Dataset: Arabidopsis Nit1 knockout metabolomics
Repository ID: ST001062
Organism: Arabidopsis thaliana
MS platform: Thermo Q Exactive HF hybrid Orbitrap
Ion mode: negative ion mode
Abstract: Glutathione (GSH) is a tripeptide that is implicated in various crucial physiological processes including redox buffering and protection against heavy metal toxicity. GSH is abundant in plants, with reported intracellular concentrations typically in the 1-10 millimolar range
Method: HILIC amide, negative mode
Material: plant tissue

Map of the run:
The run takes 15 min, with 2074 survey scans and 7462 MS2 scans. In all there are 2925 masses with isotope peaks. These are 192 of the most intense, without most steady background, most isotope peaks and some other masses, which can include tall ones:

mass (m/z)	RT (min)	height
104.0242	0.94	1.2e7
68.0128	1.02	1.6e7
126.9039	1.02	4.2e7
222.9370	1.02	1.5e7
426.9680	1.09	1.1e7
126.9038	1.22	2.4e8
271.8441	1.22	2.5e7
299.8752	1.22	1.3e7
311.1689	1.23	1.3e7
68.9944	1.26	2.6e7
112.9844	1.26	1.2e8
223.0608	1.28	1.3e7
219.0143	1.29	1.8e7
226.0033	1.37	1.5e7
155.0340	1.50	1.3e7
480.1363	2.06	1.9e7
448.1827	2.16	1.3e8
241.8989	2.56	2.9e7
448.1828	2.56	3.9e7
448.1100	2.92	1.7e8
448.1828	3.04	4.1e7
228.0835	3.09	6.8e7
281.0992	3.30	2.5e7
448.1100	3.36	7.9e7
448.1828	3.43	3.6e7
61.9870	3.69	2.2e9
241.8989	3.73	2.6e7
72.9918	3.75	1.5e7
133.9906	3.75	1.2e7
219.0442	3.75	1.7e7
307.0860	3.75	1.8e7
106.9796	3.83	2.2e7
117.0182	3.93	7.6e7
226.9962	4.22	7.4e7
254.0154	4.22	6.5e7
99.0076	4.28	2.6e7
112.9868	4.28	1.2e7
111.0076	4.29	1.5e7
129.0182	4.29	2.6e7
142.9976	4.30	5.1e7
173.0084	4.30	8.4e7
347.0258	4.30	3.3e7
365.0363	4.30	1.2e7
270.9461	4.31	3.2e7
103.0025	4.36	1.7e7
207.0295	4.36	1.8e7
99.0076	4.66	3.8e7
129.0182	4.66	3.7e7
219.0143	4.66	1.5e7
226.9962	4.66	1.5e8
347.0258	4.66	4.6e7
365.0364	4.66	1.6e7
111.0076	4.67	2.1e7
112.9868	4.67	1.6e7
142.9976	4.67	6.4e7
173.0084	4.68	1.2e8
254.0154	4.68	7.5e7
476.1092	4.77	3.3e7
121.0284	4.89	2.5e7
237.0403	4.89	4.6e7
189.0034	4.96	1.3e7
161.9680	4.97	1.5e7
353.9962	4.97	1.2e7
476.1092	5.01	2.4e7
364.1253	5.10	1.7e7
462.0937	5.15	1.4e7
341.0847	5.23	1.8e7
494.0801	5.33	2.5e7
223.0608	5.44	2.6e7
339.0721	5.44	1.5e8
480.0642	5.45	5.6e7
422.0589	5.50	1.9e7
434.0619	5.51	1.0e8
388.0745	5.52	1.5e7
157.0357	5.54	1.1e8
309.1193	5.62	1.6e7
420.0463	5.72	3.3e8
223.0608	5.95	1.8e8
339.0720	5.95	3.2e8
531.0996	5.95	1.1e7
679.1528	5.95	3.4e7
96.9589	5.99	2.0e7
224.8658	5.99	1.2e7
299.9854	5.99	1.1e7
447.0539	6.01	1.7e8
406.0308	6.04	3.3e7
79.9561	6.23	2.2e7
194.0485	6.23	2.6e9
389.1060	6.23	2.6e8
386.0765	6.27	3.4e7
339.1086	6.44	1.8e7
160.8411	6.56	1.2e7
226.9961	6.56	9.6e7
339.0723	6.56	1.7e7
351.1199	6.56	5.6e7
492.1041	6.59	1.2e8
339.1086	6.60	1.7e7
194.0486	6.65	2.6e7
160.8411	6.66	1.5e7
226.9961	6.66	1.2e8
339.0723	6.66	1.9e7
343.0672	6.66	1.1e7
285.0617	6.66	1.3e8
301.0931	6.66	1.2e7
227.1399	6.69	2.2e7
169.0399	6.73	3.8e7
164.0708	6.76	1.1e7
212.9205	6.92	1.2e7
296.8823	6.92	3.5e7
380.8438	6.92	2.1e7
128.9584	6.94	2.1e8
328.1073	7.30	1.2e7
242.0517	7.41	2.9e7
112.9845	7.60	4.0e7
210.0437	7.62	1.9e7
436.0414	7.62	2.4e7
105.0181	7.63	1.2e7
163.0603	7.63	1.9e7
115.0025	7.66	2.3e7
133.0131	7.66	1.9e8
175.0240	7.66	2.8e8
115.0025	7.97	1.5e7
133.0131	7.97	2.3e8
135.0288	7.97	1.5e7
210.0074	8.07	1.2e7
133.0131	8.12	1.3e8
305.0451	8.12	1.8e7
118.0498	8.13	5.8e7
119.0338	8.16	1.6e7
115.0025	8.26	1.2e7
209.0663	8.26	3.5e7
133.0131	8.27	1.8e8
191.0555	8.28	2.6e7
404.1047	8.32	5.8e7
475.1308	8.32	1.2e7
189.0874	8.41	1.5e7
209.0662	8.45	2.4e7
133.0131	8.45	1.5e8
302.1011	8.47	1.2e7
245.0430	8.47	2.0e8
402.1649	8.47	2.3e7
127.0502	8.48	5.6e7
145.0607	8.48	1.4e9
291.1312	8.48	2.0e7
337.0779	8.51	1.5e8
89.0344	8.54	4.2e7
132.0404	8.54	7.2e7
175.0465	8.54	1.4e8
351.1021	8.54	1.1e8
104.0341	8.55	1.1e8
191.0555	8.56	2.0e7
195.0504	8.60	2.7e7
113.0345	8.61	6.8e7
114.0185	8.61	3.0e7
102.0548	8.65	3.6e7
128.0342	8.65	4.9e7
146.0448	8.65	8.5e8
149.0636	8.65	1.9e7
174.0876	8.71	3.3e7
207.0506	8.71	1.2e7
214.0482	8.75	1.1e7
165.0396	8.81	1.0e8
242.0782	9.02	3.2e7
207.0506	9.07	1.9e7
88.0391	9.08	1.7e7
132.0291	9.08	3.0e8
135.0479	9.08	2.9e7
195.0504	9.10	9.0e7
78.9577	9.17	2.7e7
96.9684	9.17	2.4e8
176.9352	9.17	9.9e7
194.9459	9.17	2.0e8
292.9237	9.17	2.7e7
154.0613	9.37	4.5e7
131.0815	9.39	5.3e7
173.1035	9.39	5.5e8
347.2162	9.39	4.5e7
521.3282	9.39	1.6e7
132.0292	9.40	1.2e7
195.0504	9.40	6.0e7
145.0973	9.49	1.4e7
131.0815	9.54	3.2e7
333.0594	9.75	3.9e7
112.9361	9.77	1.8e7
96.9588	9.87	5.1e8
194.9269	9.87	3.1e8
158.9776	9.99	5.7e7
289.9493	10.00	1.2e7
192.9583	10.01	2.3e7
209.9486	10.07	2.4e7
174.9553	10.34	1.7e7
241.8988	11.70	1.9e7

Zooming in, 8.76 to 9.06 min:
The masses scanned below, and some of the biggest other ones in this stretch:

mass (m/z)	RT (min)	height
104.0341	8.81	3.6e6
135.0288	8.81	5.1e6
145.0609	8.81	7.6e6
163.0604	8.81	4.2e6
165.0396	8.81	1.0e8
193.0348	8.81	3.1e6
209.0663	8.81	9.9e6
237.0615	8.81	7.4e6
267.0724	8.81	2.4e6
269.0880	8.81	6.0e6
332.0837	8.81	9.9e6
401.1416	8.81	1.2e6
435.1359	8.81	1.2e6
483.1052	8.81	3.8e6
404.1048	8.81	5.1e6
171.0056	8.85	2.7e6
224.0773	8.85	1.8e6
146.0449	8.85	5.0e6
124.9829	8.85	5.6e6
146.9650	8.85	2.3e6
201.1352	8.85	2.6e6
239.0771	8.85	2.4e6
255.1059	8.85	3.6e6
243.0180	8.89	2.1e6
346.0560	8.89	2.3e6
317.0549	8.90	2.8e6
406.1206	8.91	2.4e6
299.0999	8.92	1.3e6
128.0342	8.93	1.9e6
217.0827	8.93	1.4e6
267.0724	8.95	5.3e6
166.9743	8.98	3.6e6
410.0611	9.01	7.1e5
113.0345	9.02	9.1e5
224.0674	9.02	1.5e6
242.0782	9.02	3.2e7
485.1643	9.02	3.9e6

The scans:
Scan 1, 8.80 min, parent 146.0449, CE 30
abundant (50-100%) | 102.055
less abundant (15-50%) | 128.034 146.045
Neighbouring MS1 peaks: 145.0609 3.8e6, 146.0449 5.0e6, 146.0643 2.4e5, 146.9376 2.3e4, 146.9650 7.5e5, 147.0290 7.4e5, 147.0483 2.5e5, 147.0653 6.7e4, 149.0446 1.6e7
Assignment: [M-H]- of C5H9NO4: glutamic acid, NC(CCC(=O)O)C(=O)O. Estimated probability 0.96. Likely class: Carboxylic acids and derivatives.
Peaks:
  102.055 C4H8NO2-
  128.034 C5H6NO3-
  146.045 C5H8NO4- (precursor)
Structure candidates for C5H9NO4 [M-H]-, most likely first:
  0.96 glutamic acid, NC(CCC(=O)O)C(=O)O
  0.04 something else

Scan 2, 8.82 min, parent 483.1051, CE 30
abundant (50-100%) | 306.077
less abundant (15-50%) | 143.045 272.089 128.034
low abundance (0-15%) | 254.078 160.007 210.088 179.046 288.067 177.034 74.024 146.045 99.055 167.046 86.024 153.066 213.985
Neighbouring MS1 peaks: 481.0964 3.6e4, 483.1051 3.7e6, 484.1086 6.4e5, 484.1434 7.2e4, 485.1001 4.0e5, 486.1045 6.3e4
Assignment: Best ion formula, uncertain: C16H27N4O7S3-. Estimated probability 0.57.
Peaks:
  74.024 C2H4NO2-
  128.034 C5H6NO3-
  143.045 C5H7N2O3-
  160.007 C5H6NO3S-
  179.046 C8H7N2O3-
Structure candidates for C16H28N4O7S3 [M-H]-, most likely first:
  0.49 Sulforaphane-glutathione, C[S+]([O-])CCCCN=C(S)SCC(NC(=O)CCC(N)C(=O)O)C(=O)NCC(=O)O
  0.51 something else

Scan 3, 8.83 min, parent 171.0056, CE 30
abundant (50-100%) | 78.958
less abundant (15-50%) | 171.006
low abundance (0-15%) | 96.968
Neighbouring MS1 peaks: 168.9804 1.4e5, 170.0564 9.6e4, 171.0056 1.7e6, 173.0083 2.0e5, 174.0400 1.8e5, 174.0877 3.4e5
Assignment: Tentatively Glycerol 3-phosphate, O=P(O)(O)OCC(O)CO (C3H9O6P, [M-H]-). Estimated probability 0.53.
Peaks:
  78.958 O3P-
  96.968 H2O4P-
  171.006 C3H8O6P- (precursor)
Structure candidates for C3H9O6P [M-H]-, most likely first:
  0.53 Glycerol 3-phosphate, O=P(O)(O)OCC(O)CO
  0.23 Glycerol 2-phosphate, O=P(O)(O)OC(CO)CO
  0.24 something else

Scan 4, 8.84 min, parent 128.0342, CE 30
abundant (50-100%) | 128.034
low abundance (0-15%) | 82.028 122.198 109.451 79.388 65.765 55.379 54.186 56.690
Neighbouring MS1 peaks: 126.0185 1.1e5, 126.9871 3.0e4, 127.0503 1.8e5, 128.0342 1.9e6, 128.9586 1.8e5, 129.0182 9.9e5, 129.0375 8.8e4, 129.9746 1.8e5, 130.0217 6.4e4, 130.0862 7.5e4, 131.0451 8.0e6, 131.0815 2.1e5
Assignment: Ion formula C5H6NO3-; adduct and structure open. This scan alone may not settle the call.

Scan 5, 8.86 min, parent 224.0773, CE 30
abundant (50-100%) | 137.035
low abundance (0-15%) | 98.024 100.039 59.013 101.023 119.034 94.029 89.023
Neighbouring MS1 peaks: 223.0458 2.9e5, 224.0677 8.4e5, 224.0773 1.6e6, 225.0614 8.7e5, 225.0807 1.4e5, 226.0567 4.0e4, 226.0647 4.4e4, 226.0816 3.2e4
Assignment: Tentatively 2-amino-3,4,5,6-tetrahydroxyhexanal, NC(C=O)C(O)C(O)C(O)CO (C6H13NO5, [M+HCOO]-). Much of the strong signal is not assigned to this ion.

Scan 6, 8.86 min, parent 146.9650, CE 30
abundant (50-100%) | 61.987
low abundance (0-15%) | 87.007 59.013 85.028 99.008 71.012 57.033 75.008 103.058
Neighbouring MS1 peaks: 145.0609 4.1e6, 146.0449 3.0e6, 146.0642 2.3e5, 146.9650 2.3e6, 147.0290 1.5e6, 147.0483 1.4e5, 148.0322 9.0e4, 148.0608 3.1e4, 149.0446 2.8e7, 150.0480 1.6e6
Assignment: No confident match or formula.

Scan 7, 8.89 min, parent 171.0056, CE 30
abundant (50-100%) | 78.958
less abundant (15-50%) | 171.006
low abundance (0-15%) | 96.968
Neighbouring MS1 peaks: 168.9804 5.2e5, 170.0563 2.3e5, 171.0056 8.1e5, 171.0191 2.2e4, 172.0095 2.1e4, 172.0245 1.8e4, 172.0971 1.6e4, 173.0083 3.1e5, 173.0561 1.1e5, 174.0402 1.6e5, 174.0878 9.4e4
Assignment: Tentatively Glycerol 3-phosphate, O=P(O)(O)OCC(O)CO (C3H9O6P, [M-H]-). Estimated probability 0.53.
Peaks:
  78.958 O3P-
  96.968 H2O4P-
  171.006 C3H8O6P- (precursor)
Structure candidates for C3H9O6P [M-H]-, most likely first:
  0.53 Glycerol 3-phosphate, O=P(O)(O)OCC(O)CO
  0.23 Glycerol 2-phosphate, O=P(O)(O)OC(CO)CO
  0.24 something else

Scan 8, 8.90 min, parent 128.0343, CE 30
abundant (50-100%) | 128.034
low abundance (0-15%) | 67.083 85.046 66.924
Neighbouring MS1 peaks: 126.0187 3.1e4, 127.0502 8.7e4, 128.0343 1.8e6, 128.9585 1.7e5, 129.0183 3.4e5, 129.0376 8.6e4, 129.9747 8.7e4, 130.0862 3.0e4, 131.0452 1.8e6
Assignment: Ion formula C5H6NO3-; adduct and structure open. This scan alone may not settle the call.

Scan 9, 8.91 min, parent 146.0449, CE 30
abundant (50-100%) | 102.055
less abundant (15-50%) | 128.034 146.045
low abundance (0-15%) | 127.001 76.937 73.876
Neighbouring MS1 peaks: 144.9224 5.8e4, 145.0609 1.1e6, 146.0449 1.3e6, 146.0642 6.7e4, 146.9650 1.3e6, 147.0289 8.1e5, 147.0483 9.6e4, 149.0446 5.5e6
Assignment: Tentatively glutamic acid, NC(CCC(=O)O)C(=O)O (C5H9NO4, [M-H]-). Estimated probability 0.63. Likely class: Carboxylic acids and derivatives.
Peaks:
  102.055 C4H8NO2-
  128.034 C5H6NO3-
  146.045 C5H8NO4- (precursor)
Structure candidates for C5H9NO4 [M-H]-, most likely first:
  0.63 glutamic acid, NC(CCC(=O)O)C(=O)O
  0.09 threo-beta-Methylaspartic acid, CC(C(=O)O)C(N)C(=O)O
  0.04 3-Aminopentanedioic acid, NC(CC(=O)O)CC(=O)O
  0.24 something else

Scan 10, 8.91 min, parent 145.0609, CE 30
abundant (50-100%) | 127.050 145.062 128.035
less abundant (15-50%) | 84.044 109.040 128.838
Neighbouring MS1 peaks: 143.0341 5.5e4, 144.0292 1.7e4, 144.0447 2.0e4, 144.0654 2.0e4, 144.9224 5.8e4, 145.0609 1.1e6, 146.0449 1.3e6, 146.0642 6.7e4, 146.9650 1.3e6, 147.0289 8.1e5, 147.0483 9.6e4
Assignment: Likely Glutamine, NC(=O)CCC(N)C(=O)O (C5H10N2O3, [M-H]-). Estimated probability 0.86. Likely class: Carboxylic acids and derivatives.
Peaks:
  84.044 C4H6NO-
  109.040 C5H5N2O-
  127.050 C5H7N2O2-
  128.035 C5H6NO3-
  145.062 C5H9N2O3- (precursor)
Structure candidates for C5H10N2O3 [M-H]-, most likely first:
  0.86 Glutamine, NC(=O)CCC(N)C(=O)O
  0.14 something else

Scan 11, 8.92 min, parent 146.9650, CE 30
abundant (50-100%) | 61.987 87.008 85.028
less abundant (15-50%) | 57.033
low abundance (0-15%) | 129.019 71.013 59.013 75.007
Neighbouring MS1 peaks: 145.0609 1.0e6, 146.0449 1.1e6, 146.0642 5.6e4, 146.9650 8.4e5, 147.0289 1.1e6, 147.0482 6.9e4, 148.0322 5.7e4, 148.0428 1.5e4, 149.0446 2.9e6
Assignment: No confident match or formula. The spectrum may be mixed.

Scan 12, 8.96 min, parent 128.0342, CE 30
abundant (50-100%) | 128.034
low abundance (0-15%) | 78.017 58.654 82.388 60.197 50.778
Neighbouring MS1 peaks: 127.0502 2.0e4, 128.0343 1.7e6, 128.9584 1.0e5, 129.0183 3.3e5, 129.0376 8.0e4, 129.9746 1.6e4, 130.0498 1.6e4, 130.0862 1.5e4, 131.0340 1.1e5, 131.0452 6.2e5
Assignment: Best ion formula, uncertain: C5H6NO3-. This scan alone may not settle the call.

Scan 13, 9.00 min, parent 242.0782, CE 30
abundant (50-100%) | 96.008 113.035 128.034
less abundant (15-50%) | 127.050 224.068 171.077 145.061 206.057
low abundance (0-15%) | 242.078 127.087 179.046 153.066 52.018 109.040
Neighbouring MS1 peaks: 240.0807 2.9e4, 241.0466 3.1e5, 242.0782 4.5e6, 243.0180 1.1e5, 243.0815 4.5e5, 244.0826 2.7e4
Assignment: Likely gamma-Glutamyl-beta-cyanoalanine, N#CCC(NC(=O)CCC(N)C(=O)O)C(=O)O (C9H13N3O5, [M-H]-). Estimated probability 0.81. Likely class: Carboxylic acids and derivatives.
Peaks:
  96.008 C4H2NO2-
  113.035 C4H5N2O2-
  127.050 C5H7N2O2-
  127.087 C6H11N2O-
  128.034 C5H6NO3-
  145.061 C5H9N2O3-
  153.066 C7H9N2O2-
  171.077 C7H11N2O3-
  179.046 C8H7N2O3-
  206.057 C9H8N3O3-
  224.068 C9H10N3O4-
  242.078 C9H12N3O5- (precursor)
Structure candidates for C9H13N3O5 [M-H]-, most likely first:
  0.81 gamma-Glutamyl-beta-cyanoalanine, N#CCC(NC(=O)CCC(N)C(=O)O)C(=O)O
  0.19 something else

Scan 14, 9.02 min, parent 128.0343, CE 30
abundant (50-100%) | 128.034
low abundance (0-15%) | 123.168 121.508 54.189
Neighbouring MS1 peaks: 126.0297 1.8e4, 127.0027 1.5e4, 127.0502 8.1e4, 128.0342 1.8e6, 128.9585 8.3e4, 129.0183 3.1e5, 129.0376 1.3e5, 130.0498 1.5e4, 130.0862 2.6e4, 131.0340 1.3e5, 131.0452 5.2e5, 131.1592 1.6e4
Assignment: Best ion formula, uncertain: C5H6NO3-. This scan alone may not settle the call.

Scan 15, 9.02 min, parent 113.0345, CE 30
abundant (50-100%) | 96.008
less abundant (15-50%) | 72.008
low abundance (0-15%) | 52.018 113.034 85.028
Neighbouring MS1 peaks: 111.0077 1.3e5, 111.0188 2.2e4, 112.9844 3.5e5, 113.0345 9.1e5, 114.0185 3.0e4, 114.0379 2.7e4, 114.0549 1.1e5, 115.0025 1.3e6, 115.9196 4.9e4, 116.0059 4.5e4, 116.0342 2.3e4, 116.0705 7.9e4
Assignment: Appears at about the same time as scan 13, whose fragments include this mass, so it may be a piece broken off in the ion source. Going by this scan only: C4H5N2O2-; most likely C4H6N2O2 as [M-H]-. No structure assigned. Estimated probability 0.79.
Peaks:
  52.018 C3H2N-
  72.008 C2H2NO2-
  96.008 C4H2NO2-
  113.034 C4H5N2O2- (precursor)
Structure candidates for C4H6N2O2 [M-H]-, most likely first:
  0.14 3-Cyanoalanine, N#CCC(N)C(=O)O
  0.09 muscimol, NCc1cc(=O)[nH]o1
  0.07 3-amino-5-hydroxy-3,4-dihydropyrrol-2-one, NC1CC(O)=NC1=O
  0.06 2,5-Diketopiperazine, OC1=NCC(O)=NC1
  0.03 N#CCC(O)C(N)=O (in silico)
  0.61 something else

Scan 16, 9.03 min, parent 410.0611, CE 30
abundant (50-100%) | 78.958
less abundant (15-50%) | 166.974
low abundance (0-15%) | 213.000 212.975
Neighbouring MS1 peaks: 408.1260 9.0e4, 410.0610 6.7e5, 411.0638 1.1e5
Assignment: Reads as inorganic or metal-containing ion. Estimated probability 0.65.

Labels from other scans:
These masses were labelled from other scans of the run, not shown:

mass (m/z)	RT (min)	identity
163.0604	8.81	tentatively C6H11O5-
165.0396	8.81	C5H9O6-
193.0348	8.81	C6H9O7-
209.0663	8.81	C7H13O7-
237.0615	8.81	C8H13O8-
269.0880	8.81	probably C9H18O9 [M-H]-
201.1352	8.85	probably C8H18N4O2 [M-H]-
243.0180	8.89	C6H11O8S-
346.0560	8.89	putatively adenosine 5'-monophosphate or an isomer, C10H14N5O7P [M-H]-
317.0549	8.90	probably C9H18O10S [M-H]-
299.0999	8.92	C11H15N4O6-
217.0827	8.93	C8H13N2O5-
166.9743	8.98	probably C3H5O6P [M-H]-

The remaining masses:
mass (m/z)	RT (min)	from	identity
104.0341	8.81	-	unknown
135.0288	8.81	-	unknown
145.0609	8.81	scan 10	likely Glutamine, C5H10N2O3 [M-H]-
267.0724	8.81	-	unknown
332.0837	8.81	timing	probably [M+NO3]- of the molecule that gives 269.0880 (C9H18O9)
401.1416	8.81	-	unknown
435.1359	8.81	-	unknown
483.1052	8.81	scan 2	tentatively C16H27N4O7S3-
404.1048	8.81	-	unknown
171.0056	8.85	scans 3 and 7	tentatively Glycerol 3-phosphate, C3H9O6P [M-H]-
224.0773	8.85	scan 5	tentatively 2-amino-3,4,5,6-tetrahydroxyhexanal, C6H13NO5 [M+HCOO]- (the spectrum may be mixed)
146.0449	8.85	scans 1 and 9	glutamic acid, C5H9NO4 [M-H]-
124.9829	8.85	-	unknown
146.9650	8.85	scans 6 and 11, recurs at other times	unknown (perhaps background, or a peak's tail)
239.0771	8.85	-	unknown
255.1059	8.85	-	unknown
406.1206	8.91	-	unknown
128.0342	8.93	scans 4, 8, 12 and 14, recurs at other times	probably C5H6NO3- (perhaps background, or a peak's tail)
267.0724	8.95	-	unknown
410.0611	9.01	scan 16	probably an inorganic or metal-containing ion
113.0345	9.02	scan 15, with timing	C4H5N2O2-, probably an in-source fragment of the molecule that gives 242.0782 (likely gamma-Glutamyl-beta-cyanoalanine)
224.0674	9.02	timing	probably [M-H-H2O]- of the molecule that gives 242.0782 (likely gamma-Glutamyl-beta-cyanoalanine)
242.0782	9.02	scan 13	likely gamma-Glutamyl-beta-cyanoalanine, C9H13N3O5 [M-H]-
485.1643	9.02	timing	probably [2M-H]- of the molecule that gives 242.0782 (likely gamma-Glutamyl-beta-cyanoalanine)

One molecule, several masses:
- At 8.81 min, 2 masses probably come from one molecule, C9H18O9: 269.0880 [M-H]- and 332.0837 [M+NO3]-.
- At 9.02 min, 4 masses probably come from one molecule, likely gamma-Glutamyl-beta-cyanoalanine (C9H13N3O5): 242.0782 [M-H]-, 224.0674 [M-H-H2O]-, 485.1643 [2M-H]- and 113.0345 fragment.